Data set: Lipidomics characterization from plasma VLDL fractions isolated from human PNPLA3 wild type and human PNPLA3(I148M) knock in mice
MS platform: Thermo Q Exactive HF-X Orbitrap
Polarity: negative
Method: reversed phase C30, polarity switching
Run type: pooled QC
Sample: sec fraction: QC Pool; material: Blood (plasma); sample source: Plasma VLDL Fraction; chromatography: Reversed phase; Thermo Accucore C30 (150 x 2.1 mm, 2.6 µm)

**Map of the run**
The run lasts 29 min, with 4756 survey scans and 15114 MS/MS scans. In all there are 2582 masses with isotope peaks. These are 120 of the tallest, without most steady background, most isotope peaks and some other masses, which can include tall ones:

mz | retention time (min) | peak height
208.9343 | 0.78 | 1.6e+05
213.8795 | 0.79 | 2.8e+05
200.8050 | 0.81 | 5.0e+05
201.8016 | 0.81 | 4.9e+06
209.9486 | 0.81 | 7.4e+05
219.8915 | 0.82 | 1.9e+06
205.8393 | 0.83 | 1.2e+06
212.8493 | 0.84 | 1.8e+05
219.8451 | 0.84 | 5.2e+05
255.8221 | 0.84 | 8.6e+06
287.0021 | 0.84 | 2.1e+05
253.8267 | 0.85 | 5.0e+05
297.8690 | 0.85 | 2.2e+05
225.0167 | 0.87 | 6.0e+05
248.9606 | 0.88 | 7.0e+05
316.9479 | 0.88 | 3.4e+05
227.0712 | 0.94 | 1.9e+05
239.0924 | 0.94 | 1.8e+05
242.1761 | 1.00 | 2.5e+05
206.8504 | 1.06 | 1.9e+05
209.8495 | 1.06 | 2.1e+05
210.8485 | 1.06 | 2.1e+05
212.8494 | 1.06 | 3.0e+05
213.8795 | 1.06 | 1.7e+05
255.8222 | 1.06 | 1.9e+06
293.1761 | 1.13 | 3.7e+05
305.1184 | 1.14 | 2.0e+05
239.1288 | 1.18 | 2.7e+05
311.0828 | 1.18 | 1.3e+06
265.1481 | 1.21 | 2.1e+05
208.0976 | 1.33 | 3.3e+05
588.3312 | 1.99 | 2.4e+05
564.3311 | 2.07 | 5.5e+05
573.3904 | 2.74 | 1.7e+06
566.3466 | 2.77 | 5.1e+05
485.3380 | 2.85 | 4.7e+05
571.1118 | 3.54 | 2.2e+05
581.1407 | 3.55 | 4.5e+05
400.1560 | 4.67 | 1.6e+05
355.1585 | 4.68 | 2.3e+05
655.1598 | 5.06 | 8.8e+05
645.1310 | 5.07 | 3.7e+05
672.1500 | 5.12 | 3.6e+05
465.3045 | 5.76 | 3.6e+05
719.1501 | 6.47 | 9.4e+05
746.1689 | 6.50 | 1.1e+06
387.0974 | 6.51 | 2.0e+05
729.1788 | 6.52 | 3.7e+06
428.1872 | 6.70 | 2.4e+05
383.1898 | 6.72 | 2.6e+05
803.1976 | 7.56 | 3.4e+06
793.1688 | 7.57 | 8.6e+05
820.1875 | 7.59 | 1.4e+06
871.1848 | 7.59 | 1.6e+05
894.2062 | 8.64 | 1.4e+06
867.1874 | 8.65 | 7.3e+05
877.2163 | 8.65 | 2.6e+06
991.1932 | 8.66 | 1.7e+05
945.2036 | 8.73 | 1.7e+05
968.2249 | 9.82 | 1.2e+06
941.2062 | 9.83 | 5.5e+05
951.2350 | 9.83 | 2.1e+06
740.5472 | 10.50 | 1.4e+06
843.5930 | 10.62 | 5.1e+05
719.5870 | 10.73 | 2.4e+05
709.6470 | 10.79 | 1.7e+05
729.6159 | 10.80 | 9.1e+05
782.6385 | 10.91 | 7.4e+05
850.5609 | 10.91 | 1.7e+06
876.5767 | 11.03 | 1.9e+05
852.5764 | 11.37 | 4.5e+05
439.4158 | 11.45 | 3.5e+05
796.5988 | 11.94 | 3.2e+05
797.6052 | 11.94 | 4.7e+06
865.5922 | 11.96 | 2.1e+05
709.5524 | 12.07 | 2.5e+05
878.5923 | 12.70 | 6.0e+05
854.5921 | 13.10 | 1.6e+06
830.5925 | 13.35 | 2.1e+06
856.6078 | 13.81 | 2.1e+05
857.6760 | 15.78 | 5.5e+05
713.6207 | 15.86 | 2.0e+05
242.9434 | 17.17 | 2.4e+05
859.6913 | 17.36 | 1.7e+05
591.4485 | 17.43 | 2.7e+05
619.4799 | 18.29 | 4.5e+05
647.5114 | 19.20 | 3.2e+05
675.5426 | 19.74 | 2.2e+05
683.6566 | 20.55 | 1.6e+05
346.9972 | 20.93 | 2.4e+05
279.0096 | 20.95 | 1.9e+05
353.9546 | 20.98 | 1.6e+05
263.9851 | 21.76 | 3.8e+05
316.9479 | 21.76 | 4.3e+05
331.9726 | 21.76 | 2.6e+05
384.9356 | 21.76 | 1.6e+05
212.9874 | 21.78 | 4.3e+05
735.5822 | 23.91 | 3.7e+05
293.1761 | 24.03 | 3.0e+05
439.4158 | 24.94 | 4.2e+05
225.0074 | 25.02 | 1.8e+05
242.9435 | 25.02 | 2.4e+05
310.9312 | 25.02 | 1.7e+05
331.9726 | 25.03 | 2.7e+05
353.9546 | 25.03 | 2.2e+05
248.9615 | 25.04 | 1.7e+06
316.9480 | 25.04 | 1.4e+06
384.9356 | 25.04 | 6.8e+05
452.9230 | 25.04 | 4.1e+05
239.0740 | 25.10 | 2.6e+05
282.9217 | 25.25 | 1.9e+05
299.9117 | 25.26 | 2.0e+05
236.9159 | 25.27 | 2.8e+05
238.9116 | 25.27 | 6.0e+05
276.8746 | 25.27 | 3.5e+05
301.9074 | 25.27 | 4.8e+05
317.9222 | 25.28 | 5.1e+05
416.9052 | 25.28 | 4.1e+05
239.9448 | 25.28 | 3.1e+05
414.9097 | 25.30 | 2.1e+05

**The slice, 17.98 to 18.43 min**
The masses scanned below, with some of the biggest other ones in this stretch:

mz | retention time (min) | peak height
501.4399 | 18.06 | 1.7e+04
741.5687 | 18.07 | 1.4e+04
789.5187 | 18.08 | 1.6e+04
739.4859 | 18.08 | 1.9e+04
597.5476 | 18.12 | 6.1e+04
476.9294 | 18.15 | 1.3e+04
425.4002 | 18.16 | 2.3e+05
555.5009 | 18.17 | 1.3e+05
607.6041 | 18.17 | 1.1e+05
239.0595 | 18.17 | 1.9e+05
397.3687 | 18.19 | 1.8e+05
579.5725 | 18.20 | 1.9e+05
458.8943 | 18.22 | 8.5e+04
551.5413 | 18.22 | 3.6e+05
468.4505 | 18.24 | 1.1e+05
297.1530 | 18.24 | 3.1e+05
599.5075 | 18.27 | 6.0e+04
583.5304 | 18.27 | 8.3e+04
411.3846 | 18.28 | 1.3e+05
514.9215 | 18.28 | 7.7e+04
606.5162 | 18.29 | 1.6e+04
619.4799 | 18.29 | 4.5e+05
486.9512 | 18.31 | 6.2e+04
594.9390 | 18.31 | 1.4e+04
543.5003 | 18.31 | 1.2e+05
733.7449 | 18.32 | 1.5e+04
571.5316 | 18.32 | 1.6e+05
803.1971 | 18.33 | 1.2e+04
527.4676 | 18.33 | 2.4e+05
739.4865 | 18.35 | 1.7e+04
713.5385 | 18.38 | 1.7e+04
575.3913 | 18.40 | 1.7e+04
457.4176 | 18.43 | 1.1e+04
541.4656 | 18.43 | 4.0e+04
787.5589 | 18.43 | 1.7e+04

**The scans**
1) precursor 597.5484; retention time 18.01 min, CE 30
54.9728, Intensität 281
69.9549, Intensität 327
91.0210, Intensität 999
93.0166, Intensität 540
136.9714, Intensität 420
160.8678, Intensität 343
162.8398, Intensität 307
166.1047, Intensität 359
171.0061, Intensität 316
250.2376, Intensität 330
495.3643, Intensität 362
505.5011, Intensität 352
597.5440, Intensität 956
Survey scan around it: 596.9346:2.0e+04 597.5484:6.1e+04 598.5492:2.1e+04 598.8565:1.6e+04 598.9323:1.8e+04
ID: Tentative composition C37H73O5-. Another ion of the same compound would help confirm this. Some main peaks are unassigned, so the spectrum may be mixed.

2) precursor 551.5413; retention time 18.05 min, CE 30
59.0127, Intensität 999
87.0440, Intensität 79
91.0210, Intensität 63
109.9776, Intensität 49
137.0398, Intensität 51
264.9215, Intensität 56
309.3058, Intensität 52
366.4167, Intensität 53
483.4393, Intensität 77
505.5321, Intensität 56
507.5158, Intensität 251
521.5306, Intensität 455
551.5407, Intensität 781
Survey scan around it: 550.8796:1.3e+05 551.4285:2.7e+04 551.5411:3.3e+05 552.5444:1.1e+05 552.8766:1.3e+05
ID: Composition C36H71O3-; not identified further. Confidence 0.99.
Peak assignments:
  551.5407 = C36H71O3- precursor
  521.5306 = C35H69O2- (loss of CH2O)
  59.0127 = C2H3O2-

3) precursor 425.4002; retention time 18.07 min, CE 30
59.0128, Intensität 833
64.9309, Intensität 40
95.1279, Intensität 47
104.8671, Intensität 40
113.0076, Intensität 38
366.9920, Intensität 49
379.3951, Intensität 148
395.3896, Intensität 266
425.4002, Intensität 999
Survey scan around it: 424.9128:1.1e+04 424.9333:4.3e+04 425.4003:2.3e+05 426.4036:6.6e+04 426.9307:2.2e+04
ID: Composition C27H53O3-; not identified further. Confidence 1.00.
Peak assignments:
  425.4002 = C27H53O3- precursor
  395.3896 = C26H51O2- (loss of CH2O)
  59.0128 = C2H3O2-

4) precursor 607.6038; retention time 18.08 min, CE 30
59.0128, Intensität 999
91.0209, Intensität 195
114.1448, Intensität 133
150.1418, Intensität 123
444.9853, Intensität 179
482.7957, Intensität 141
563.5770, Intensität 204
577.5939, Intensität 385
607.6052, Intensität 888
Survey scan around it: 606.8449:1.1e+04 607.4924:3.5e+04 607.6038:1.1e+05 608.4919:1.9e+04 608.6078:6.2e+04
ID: Tentative composition C40H79O3-. Confidence 0.81.
Peak assignments:
  607.6052 = C40H79O3- precursor
  563.5770 = C38H75O2- (loss of C2H4O)
  59.0128 = C2H3O2-

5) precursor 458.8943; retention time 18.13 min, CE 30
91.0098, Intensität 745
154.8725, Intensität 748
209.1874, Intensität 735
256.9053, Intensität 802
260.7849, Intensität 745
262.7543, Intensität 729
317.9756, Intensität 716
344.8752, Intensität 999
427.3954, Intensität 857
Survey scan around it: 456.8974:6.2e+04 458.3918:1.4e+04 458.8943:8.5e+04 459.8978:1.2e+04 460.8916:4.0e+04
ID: Reads as inorganic or metal-containing ion. Confidence 0.65.

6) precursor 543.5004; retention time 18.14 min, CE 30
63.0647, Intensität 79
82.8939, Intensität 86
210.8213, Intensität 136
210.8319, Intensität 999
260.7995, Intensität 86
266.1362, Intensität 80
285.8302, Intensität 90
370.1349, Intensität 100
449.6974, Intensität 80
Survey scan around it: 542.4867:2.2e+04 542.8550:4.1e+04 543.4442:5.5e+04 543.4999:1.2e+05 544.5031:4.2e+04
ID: Reads as inorganic or metal-containing ion. Confidence 0.65.

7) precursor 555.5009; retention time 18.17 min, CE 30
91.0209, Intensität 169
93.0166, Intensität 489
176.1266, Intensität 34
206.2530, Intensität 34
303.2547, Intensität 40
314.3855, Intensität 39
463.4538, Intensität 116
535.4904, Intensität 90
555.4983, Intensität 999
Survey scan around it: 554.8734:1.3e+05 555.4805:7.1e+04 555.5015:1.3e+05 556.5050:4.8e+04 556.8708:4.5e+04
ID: Tentative composition C34H67O5-. Another ion of the same compound would help confirm this.

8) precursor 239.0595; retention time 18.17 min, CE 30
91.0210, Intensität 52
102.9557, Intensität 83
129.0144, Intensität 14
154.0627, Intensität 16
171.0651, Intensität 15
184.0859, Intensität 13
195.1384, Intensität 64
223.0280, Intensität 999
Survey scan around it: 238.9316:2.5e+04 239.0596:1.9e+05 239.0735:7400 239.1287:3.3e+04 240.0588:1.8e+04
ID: Tentative formulas, best first: C11H12ClN2O2-, score 0.46; C8H15O6S-, score 0.13. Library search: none.

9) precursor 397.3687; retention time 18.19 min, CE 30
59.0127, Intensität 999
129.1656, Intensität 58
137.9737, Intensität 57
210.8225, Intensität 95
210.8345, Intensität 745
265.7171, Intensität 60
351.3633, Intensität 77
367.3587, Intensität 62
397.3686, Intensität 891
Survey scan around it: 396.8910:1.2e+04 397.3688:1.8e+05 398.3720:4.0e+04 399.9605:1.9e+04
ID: Composition C25H49O3-; not identified further.

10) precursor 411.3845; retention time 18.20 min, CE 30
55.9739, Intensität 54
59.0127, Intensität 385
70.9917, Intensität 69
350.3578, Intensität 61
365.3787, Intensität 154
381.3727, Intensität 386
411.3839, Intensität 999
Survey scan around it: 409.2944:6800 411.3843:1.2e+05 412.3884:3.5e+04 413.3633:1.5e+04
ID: Composition C26H51O3-; not identified further.

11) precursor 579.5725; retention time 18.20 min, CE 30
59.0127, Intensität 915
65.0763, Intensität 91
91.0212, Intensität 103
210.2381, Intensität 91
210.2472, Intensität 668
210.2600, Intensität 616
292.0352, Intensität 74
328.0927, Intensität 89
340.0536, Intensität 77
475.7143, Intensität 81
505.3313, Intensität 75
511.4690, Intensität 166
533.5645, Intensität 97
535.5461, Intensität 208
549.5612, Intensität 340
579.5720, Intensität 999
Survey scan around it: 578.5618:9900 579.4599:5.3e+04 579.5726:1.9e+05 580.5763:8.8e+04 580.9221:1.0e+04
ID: Tentative composition C38H75O3-.

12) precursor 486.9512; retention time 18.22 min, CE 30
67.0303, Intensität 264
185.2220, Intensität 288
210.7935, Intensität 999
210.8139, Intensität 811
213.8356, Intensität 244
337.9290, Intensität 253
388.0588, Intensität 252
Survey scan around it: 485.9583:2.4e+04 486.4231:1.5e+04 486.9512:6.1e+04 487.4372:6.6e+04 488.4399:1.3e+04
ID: Reads as inorganic or metal-containing ion. Confidence 0.65. The spectrum may be mixed.

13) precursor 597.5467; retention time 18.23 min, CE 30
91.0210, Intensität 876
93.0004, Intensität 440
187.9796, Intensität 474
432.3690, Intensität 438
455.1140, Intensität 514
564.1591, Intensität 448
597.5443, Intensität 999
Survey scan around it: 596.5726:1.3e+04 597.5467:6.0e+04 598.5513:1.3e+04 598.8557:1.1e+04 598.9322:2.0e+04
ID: Composition C37H73O5-; not identified further. Another ion of the same compound would help confirm this. Some main peaks are unassigned, so the spectrum may be mixed.

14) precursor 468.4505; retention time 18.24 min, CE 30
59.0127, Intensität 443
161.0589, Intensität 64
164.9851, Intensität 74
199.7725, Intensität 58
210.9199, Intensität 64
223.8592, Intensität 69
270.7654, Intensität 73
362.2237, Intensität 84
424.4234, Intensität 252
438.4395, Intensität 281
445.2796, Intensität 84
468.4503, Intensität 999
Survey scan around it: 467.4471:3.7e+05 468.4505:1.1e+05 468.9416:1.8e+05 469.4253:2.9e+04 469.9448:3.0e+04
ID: Composition C30H59O3-; not identified further. What was isolated is the M+1 isotope of that ion. The spectrum may be mixed.

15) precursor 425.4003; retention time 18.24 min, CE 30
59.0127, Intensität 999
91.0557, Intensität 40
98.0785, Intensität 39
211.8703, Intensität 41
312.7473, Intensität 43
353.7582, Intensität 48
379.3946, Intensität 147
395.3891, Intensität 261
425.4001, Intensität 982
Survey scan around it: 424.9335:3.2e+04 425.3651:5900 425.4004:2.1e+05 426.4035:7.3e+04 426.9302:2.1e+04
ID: Composition C27H53O3-; not identified further.

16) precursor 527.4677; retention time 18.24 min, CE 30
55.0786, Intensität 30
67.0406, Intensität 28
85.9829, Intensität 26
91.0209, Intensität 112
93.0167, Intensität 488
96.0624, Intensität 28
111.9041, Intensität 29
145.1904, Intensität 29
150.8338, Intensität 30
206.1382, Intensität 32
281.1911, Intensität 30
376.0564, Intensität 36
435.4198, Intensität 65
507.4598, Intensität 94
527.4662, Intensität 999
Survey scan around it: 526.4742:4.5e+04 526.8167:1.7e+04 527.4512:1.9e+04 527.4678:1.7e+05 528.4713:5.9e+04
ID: Tentative composition C32H63O5-. Another ion of the same compound would help confirm this.

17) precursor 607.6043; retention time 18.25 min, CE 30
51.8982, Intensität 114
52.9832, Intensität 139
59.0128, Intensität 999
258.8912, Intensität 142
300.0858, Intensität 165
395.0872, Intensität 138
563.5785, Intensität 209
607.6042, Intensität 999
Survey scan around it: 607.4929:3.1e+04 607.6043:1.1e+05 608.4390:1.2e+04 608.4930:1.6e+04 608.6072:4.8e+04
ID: Tentative composition C40H79O3-. This scan alone may not settle the call. Confidence 0.79.
Peak assignments:
  607.6042 = C40H79O3- precursor
  59.0128 = C2H3O2-

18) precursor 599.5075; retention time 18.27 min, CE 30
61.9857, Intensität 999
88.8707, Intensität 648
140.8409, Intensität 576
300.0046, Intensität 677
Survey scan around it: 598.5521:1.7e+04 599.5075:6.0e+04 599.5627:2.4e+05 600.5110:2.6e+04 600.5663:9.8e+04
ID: Reads as inorganic or metal-containing ion. Confidence 0.65. The spectrum may be mixed.

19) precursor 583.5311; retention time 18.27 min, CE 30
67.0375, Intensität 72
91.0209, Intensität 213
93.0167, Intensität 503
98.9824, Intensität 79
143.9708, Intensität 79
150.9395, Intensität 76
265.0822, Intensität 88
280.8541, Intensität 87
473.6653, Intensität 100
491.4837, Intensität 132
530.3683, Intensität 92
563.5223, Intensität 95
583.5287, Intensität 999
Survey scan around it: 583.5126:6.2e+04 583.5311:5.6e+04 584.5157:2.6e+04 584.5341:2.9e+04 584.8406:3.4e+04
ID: Tentative composition C36H71O5-. Another ion of the same compound would help confirm this. The spectrum may be mixed.

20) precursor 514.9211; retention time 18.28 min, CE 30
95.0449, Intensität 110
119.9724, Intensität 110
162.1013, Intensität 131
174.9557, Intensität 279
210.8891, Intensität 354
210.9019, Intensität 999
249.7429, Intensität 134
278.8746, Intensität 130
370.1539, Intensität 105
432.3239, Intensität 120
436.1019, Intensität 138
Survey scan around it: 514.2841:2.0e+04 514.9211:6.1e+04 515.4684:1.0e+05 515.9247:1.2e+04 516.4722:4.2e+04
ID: Reads as inorganic or metal-containing ion. Confidence 0.65.

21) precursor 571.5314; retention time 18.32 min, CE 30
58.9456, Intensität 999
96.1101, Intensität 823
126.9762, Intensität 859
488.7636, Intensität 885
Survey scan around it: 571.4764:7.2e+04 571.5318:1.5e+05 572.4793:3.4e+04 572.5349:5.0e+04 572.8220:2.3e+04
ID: Reads as inorganic or metal-containing ion. Confidence 0.65.

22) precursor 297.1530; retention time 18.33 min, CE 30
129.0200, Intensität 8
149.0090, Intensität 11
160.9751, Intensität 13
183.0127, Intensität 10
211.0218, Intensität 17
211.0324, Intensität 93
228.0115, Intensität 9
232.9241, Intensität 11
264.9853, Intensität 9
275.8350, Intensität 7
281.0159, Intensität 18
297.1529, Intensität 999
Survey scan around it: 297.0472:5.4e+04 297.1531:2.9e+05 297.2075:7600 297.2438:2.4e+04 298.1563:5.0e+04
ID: Tentative composition C16H25O3S-. The call may need more than this one scan.

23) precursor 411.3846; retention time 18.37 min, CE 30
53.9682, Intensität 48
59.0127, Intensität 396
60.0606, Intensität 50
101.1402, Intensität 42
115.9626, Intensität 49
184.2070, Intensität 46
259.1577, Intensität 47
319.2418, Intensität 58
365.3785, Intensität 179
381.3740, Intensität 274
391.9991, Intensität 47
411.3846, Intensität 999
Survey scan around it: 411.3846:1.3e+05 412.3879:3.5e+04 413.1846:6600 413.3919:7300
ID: Tentative composition C26H51O3-. This scan alone may not settle the call.

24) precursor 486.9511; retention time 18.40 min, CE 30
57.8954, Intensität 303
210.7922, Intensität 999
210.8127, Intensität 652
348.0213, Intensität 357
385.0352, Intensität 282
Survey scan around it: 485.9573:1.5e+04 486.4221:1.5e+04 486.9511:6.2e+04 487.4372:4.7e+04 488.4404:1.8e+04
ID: Reads as inorganic or metal-containing ion. Confidence 0.65.

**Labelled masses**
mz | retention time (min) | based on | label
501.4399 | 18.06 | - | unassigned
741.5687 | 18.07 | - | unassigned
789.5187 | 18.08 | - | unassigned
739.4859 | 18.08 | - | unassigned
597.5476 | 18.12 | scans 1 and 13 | tentatively C37H73O5- (the spectrum may be mixed)
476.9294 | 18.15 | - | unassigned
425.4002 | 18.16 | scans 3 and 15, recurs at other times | C27H53O3- (perhaps background, or a peak's tail)
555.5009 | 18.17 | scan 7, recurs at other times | tentatively C34H67O5- (perhaps background, or a peak's tail)
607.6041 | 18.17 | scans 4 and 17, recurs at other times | tentatively C40H79O3- (perhaps background, or a peak's tail)
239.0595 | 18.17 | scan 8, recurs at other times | unassigned (perhaps background, or a peak's tail)
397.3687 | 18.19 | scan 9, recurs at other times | probably C25H49O3- (perhaps background, or a peak's tail)
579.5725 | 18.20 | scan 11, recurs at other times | tentatively C38H75O3- (perhaps background, or a peak's tail)
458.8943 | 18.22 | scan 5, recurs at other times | probably an inorganic or metal-containing ion (perhaps background, or a peak's tail)
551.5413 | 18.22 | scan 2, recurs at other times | C36H71O3- (perhaps background, or a peak's tail)
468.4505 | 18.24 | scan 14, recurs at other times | perhaps an isotope peak of C30H59O3- (perhaps background, or a peak's tail)
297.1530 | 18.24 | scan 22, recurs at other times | tentatively C16H25O3S- (perhaps background, or a peak's tail)
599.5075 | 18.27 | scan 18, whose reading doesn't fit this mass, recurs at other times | unassigned (perhaps background, or a peak's tail)
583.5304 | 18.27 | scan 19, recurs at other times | tentatively C36H71O5- (the spectrum may be mixed) (perhaps background, or a peak's tail)
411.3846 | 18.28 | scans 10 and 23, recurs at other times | probably C26H51O3- (perhaps background, or a peak's tail)
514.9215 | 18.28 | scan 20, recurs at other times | probably an inorganic or metal-containing ion (perhaps background, or a peak's tail)
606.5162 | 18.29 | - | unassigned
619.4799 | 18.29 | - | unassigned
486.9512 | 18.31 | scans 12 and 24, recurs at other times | probably an inorganic or metal-containing ion (perhaps background, or a peak's tail)
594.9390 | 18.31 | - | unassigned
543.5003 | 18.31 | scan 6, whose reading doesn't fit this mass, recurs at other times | unassigned (perhaps background, or a peak's tail)
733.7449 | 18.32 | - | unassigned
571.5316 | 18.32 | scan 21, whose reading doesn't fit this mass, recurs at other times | unassigned (perhaps background, or a peak's tail)
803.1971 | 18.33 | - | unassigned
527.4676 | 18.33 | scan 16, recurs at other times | tentatively C32H63O5- (perhaps background, or a peak's tail)
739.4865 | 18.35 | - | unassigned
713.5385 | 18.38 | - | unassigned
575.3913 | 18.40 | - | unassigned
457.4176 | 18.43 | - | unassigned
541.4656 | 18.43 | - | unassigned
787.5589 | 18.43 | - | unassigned